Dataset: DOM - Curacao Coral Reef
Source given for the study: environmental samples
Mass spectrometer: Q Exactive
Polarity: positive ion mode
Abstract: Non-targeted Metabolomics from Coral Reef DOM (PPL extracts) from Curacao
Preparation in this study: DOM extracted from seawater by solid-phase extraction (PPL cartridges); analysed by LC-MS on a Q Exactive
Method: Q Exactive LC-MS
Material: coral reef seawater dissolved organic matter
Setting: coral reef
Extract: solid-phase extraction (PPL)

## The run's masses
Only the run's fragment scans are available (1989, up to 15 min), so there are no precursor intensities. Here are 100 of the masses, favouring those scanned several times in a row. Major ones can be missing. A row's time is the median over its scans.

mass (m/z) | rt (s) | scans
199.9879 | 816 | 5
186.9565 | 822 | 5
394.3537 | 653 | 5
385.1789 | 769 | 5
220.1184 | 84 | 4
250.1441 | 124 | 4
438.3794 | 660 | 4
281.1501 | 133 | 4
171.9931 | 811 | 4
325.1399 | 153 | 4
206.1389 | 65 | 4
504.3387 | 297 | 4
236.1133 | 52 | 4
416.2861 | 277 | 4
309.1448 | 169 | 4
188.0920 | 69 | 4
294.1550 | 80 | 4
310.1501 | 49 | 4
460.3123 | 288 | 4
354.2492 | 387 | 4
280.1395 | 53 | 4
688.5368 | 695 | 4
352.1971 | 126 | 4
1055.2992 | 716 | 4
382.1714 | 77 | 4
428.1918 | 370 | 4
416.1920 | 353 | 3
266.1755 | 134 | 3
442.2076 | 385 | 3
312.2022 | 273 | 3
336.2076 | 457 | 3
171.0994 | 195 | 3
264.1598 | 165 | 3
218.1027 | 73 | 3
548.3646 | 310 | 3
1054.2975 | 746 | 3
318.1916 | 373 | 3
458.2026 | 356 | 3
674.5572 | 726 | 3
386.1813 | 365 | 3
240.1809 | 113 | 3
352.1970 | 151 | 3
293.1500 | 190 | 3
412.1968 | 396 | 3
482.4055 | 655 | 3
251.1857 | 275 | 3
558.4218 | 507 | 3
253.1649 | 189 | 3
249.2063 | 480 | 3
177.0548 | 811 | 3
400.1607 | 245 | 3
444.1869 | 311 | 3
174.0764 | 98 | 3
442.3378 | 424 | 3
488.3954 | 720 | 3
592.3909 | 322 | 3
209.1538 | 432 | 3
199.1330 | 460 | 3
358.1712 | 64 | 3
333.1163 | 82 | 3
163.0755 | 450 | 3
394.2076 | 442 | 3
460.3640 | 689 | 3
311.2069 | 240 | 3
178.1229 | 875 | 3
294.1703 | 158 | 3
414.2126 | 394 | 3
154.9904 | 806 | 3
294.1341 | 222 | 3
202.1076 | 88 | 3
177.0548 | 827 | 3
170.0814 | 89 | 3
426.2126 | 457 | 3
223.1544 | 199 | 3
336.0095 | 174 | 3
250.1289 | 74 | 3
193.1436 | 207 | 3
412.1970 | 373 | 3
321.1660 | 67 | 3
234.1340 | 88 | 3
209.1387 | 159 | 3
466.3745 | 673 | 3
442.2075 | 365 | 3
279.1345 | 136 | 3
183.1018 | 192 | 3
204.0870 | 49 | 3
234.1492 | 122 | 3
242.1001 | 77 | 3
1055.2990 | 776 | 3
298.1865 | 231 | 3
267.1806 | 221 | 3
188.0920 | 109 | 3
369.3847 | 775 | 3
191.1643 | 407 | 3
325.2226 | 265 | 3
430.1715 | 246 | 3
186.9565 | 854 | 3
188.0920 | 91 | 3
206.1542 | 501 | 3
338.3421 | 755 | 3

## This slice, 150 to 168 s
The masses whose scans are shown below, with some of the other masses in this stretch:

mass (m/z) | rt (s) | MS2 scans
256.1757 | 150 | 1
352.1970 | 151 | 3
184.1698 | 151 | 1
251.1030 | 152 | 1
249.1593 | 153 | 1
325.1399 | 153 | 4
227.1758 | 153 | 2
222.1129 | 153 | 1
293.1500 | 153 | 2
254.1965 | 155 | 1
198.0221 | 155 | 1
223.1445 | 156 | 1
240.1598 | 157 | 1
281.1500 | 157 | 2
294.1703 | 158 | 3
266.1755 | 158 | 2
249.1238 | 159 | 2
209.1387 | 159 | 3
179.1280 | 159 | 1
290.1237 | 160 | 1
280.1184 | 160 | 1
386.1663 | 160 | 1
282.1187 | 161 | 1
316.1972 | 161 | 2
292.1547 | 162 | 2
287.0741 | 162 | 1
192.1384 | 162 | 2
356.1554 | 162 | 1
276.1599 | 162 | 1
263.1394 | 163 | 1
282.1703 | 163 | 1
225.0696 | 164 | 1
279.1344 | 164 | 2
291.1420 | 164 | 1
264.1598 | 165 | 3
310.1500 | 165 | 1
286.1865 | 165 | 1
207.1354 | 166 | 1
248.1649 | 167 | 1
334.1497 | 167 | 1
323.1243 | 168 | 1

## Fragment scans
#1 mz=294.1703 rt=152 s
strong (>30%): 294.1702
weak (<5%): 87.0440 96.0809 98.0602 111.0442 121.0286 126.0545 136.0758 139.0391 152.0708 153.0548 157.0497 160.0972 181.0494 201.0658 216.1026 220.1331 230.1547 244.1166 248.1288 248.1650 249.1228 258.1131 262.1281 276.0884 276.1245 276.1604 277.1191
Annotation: Composition C16H24NO4+; not identified further.
Peak formulas, by exact mass:
- 87.0440 C4H7O2+
- 96.0809 C6H10N+
- 98.0602 C5H8NO+
- 111.0442 C6H7O2+
- 121.0286 C7H5O2+
- 126.0545 C6H8NO2+
- 136.0758 C8H10NO+
- 139.0391 C7H7O3+
- 152.0708 C8H10NO2+
- 153.0548 C8H9O3+
- 157.0497 C7H9O4+
- 160.0972 C7H14NO3+
- 181.0494 C9H9O4+
- 216.1026 C13H14NO2+
- 220.1331 C13H18NO2+ (C3H6O2 lost)
- 230.1547 C15H20NO+ (CH2O2 + H2O lost)
- 248.1288 C14H18NO3+ (C2H6O lost)
- 248.1650 C15H22NO2+ (CH2O2 lost)
- 276.1604 C16H22NO3+ (H2O lost)
- 294.1702 precursor

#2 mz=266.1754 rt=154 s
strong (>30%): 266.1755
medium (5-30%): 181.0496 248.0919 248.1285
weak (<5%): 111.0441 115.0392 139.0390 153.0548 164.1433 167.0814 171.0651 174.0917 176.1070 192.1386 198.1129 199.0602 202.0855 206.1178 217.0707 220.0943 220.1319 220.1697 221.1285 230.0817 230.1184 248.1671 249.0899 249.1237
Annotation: Composition C15H24NO3+; not identified further. A better scan would help confirm this.

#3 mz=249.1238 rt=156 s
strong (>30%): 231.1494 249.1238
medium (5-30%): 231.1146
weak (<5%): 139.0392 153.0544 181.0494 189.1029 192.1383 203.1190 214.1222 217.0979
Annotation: Composition C13H17N2O3+; not identified further.

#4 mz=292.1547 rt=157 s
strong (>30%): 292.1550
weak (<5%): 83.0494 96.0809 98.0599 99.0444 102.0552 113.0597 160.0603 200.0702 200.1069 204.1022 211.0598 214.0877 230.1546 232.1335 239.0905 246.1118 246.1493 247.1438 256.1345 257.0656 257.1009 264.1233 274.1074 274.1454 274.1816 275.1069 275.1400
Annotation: Composition C16H22NO4+; not identified further.
Peak formulas, by exact mass:
- 83.0494 C5H7O+
- 96.0809 C6H10N+
- 98.0599 C5H8NO+
- 99.0444 C5H7O2+
- 102.0552 C4H8NO2+
- 113.0597 C6H9O2+
- 160.0603 C6H10NO4+
- 200.1069 C13H14NO+ (C3H8O3 lost)
- 204.1022 C12H14NO2+ (C4H8O2 lost)
- 230.1546 C15H20NO+ (CH2O3 lost)
- 232.1335 C14H18NO2+ (C2H4O2 lost)
- 246.1118 C14H16NO3+ (C2H6O lost)
- 246.1493 C15H20NO2+ (CH2O2 lost)
- 264.1233 C14H18NO4+ (C2H4 lost)
- 292.1550 precursor
Possible structures for C16H21NO4 [M+H]+ (probability):
- O=C1CC2CC3C(=O)C4(O)N5CCCC13C4(C2)C(O)CC5: 0.08
- O=C1C=C2C(O)(CCCN3CCC4=CCC(O)CC423)CO1: 0.06
- not listed: 0.86

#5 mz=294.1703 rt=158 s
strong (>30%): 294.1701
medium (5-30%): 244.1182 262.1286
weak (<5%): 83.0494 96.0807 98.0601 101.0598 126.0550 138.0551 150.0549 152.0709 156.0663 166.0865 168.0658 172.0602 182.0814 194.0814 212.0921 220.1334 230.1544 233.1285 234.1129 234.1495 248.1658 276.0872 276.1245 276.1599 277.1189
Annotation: Ion formula probably C16H24NO4+.
Peak formulas, by exact mass:
- 83.0494 C5H7O+
- 96.0807 C6H10N+
- 98.0601 C5H8NO+
- 101.0598 C5H9O2+
- 126.0550 C6H8NO2+
- 138.0551 C7H8NO2+
- 150.0549 C8H8NO2+
- 152.0709 C8H10NO2+
- 156.0663 C7H10NO3+
- 166.0865 C9H12NO2+
- 168.0658 C8H10NO3+
- 172.0602 C7H10NO4+
- 182.0814 C9H12NO3+
- 194.0814 C10H12NO3+
- 212.0921 C10H14NO4+ (C6H10 lost)
- 220.1334 C13H18NO2+ (C3H6O2 lost)
- 230.1544 C15H20NO+ (CH2O2 + H2O lost)
- 234.1129 C13H16NO3+ (C3H8O lost)
- 234.1495 C14H20NO2+ (C2H4O2 lost)
- 276.1599 C16H22NO3+ (H2O lost)
- 294.1701 precursor

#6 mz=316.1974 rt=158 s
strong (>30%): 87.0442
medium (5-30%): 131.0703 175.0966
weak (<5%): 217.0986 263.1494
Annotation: Ion formula probably C12H30NO8+.
Peak formulas, by exact mass:
- 87.0442 C4H7O2+
- 131.0703 C6H11O3+
- 263.1494 C12H23O6+ (2 H2O + NH3 lost)

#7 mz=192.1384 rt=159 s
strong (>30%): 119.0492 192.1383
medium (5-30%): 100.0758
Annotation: Composition C12H18NO+; not identified further. Likely class: Benzene and substituted derivatives.
Peak formulas, by exact mass:
- 100.0758 C5H10NO+ (C7H8 lost)
- 119.0492 C8H7O+ (C4H11N lost)
- 192.1383 precursor

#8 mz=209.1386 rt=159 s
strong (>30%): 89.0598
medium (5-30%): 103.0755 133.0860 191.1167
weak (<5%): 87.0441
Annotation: Likely formula C9H20O5 ([M+H]+, ion C9H21O5+).
Peak formulas, by exact mass:
- 87.0441 C4H7O2+
- 89.0598 C4H9O2+
- 103.0755 C5H11O2+
- 133.0860 C6H13O3+ (C3H8O2 lost)

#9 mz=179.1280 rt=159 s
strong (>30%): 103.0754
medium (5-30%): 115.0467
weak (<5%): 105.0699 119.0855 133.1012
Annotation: Likely formula C8H18O4 ([M+H]+, ion C8H19O4+).
Peak formulas, by exact mass:
- 103.0754 C5H11O2+ (C3H8O2 lost)
Possible structures for C8H18O4 [M+H]+ (probability):
- 2-(2-(2-ethoxyethoxy)ethoxy)ethanol, COCCOCCOCCOC: 0.13
- 3-[3-(2-hydroxyethoxy)propoxy]propan-1-ol, OCCCOCCCOCCO: 0.04
- not listed: 0.83

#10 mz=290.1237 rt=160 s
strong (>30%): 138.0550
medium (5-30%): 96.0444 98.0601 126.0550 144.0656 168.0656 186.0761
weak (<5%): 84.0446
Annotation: Composition C12H20NO7+; not identified further. Likely class: Organooxygen compounds.
Peak formulas, by exact mass:
- 84.0446 C4H6NO+
- 96.0444 C5H6NO+
- 98.0601 C5H8NO+
- 126.0550 C6H8NO2+
- 138.0550 C7H8NO2+
- 144.0656 C6H10NO3+
- 168.0656 C8H10NO3+
- 186.0761 C8H12NO4+

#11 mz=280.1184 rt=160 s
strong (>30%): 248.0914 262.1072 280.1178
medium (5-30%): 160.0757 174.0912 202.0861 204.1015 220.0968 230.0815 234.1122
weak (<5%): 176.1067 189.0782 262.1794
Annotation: Composition C14H18NO5+; not identified further.
Peak formulas, by exact mass:
- 160.0757 C10H10NO+
- 174.0912 C11H12NO+
- 176.1067 C11H14NO+
- 202.0861 C12H12NO2+ (C2H6O3 lost)
- 204.1015 C12H14NO2+ (C2H4O3 lost)
- 220.0968 C12H14NO3+ (C2H4O2 lost)
- 230.0815 C13H12NO3+
- 234.1122 C13H16NO3+ (CH2O2 lost)
- 248.0914 C13H14NO4+ (CH4O lost)
- 262.1072 C14H16NO4+ (H2O lost)
- 280.1178 precursor

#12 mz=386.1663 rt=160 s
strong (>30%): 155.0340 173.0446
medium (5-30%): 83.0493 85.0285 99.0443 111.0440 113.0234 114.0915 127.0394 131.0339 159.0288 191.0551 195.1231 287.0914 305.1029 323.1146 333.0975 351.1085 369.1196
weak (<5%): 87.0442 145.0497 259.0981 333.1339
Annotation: Likely formula C14H24O11 ([M+NH4]+, ion C14H28NO11+).
Peak formulas, by exact mass:
- 83.0493 C5H7O+
- 85.0285 C4H5O2+
- 87.0442 C4H7O2+
- 99.0443 C5H7O2+
- 111.0440 C6H7O2+
- 113.0234 C5H5O3+
- 127.0394 C6H7O3+
- 131.0339 C5H7O4+
- 145.0497 C6H9O4+
- 155.0340 C7H7O4+
- 159.0288 C6H7O5+
- 173.0446 C7H9O5+
- 191.0551 C7H11O6+
- 195.1231 C8H19O5+

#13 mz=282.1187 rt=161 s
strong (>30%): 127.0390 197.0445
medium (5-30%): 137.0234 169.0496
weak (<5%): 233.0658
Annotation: Likely formula C10H16O8 ([M+NH4]+, ion C10H20NO8+).
Peak formulas, by exact mass:
- 127.0390 C6H7O3+
- 137.0234 C7H5O3+
- 169.0496 C8H9O4+
- 197.0445 C9H9O5+
- 233.0658 C9H13O7+

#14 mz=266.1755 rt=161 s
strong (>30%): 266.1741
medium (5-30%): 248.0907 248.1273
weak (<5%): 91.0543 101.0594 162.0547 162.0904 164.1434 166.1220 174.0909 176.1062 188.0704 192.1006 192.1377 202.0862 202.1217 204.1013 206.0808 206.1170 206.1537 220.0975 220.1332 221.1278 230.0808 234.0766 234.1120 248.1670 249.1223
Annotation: Ion formula probably C15H24NO3+.

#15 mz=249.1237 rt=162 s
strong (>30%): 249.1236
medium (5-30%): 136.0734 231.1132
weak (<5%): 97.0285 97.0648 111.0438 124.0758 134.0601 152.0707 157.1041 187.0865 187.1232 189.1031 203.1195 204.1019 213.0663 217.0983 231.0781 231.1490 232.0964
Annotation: Ion formula probably C13H17N2O3+.

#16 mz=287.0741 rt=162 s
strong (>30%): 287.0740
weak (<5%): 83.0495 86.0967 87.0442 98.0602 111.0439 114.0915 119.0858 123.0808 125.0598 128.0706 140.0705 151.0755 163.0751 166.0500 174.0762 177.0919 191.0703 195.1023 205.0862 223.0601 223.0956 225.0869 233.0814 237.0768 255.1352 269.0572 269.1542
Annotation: Comes out with scan 13, and the two masses fit one molecule, C10H16O8, as [M+NH4]+ there and [M+Na]+ here. From this scan alone: Fragments with one fitting formula: 140.0705 C7H10NO2+, 128.0706 C6H10NO2+, 125.0598 C7H9O2+, 123.0808 C8H11O+, 119.0858 C9H11+, 111.0439 C6H7O2+, 98.0602 C5H8NO+, 87.0442 C4H7O2+, 86.0967 C5H12N+, 83.0495 C5H7O+. Often a marker: 86.0967 (leucine or isoleucine immonium); isomers are possible. No formula scored well. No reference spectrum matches.

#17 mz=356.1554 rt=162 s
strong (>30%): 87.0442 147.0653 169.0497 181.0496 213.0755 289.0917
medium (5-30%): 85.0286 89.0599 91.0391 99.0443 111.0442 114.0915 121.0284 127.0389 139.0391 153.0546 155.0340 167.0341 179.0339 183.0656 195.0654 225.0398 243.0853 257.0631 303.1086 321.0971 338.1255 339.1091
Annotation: Ion formula probably C13H26NO10+. A better scan would help confirm this.
Peak formulas, by exact mass:
- 85.0286 C4H5O2+
- 87.0442 C4H7O2+
- 89.0599 C4H9O2+
- 91.0391 C3H7O3+
- 99.0443 C5H7O2+
- 111.0442 C6H7O2+
- 121.0284 C7H5O2+
- 127.0389 C6H7O3+
- 139.0391 C7H7O3+
- 147.0653 C6H11O4+
- 153.0546 C8H9O3+
- 155.0340 C7H7O4+
- 167.0341 C8H7O4+
- 169.0497 C8H9O4+
- 179.0339 C9H7O4+
- 181.0496 C9H9O4+
- 183.0656 C9H11O4+
- 195.0654 C10H11O4+
- 213.0755 C10H13O5+
- 225.0398 C10H9O6+
- 289.0917 C12H17O8+

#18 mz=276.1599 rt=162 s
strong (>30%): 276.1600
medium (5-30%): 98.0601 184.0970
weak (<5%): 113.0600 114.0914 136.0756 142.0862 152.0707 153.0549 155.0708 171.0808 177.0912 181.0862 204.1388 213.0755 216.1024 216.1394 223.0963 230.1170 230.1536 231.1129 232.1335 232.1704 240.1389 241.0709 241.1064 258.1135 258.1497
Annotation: Composition C16H22NO3+; not identified further.
Peak formulas, by exact mass:
- 98.0601 C5H8NO+
- 113.0600 C6H9O2+
- 114.0914 C6H12NO+
- 136.0756 C8H10NO+
- 142.0862 C7H12NO2+
- 152.0707 C8H10NO2+
- 153.0549 C8H9O3+
- 155.0708 C8H11O3+
- 171.0808 C12H11O+
- 177.0912 C11H13O2+ (C5H9NO lost)
- 181.0862 C10H13O3+ (C6H9N lost)
- 184.0970 C9H14NO3+ (C7H8 lost)
- 204.1388 C13H18NO+ (C3H4O2 lost)
- 216.1024 C13H14NO2+ (C3H8O lost)
- 216.1394 C14H18NO+ (C2H4O2 lost)
- 230.1170 C14H16NO2+ (C2H6O lost)
- 230.1536 C15H20NO+ (CH2O2 lost)
- 232.1335 C14H18NO2+ (C2H4O lost)
- 232.1704 C15H22NO+ (CO2 lost)
- 240.1389 C16H18NO+ (2 H2O lost)
- 258.1497 C16H20NO2+ (H2O lost)
- 276.1600 precursor

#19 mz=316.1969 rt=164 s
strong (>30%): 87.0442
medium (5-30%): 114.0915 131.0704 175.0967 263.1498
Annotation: Ion formula probably C12H30NO8+.
Peak formulas, by exact mass:
- 87.0442 C4H7O2+
- 131.0704 C6H11O3+
- 263.1498 C12H23O6+ (2 H2O + NH3 lost)

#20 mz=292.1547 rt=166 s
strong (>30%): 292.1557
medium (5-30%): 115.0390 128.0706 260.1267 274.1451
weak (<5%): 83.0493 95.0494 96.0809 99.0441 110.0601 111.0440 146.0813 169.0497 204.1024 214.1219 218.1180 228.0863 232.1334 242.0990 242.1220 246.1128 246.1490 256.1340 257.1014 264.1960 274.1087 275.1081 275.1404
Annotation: Composition C16H22NO4+; not identified further.
Peak formulas, by exact mass:
- 83.0493 C5H7O+
- 95.0494 C6H7O+
- 96.0809 C6H10N+
- 99.0441 C5H7O2+
- 110.0601 C6H8NO+
- 111.0440 C6H7O2+
- 115.0390 C5H7O3+
- 128.0706 C6H10NO2+
- 146.0813 C6H12NO3+
- 169.0497 C8H9O4+
- 204.1024 C12H14NO2+ (C4H8O2 lost)
- 214.1219 C14H16NO+ (C2H6O3 lost)
- 218.1180 C13H16NO2+ (C3H6O2 lost)
- 232.1334 C14H18NO2+ (C2H4O2 lost)
- 246.1128 C14H16NO3+ (C2H6O lost)
- 246.1490 C15H20NO2+ (CH2O2 lost)
- 256.1340 C16H18NO2+ (2 H2O lost)
- 292.1557 precursor

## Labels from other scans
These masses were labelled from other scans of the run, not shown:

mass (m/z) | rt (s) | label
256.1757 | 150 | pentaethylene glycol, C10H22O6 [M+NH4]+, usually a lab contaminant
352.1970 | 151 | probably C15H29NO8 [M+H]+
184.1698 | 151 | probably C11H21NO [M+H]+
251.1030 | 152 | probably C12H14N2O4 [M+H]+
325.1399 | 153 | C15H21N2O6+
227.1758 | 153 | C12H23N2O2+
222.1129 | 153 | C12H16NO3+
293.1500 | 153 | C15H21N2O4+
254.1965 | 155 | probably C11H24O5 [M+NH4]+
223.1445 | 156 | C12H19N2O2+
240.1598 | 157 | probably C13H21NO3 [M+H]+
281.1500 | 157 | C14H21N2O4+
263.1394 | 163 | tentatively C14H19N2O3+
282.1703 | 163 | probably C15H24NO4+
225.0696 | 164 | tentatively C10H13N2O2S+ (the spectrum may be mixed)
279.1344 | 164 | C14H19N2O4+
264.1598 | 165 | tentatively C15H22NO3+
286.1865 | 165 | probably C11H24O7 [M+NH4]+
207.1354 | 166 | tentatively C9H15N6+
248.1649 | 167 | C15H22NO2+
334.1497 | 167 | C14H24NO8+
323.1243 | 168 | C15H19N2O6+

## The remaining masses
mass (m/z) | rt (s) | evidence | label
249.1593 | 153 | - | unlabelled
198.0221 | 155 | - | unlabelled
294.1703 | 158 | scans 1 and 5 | C16H24NO4+
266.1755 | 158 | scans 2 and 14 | probably C15H24NO3+
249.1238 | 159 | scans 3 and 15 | probably C13H17N2O3+
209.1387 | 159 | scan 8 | probably C9H20O5 [M+H]+
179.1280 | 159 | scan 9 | probably C8H18O4 [M+H]+
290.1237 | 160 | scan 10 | C12H20NO7+
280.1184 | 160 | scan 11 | C14H18NO5+
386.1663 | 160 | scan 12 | probably C14H24O11 [M+NH4]+
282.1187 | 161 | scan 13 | probably C10H16O8 [M+NH4]+
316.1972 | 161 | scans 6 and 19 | tentatively C12H30NO8+
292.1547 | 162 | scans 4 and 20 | C16H22NO4+
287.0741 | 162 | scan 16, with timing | probably [M+Na]+ of the molecule that gives 282.1187 (C10H16O8)
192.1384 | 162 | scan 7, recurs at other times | C12H18NO+ (perhaps background, or a peak's tail)
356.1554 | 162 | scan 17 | tentatively C13H26NO10+
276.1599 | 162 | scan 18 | C16H22NO3+
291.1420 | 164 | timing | probably [M+Na]+ of the molecule that gives 286.1865 (C11H24O7)
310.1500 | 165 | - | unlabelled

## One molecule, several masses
- At 161 s, 2 masses probably come from one molecule, C10H16O8: 282.1187 [M+NH4]+ and 287.0741 [M+Na]+.
- At 165 s, 2 masses probably come from one molecule, C11H24O7: 286.1865 [M+NH4]+ and 291.1420 [M+Na]+.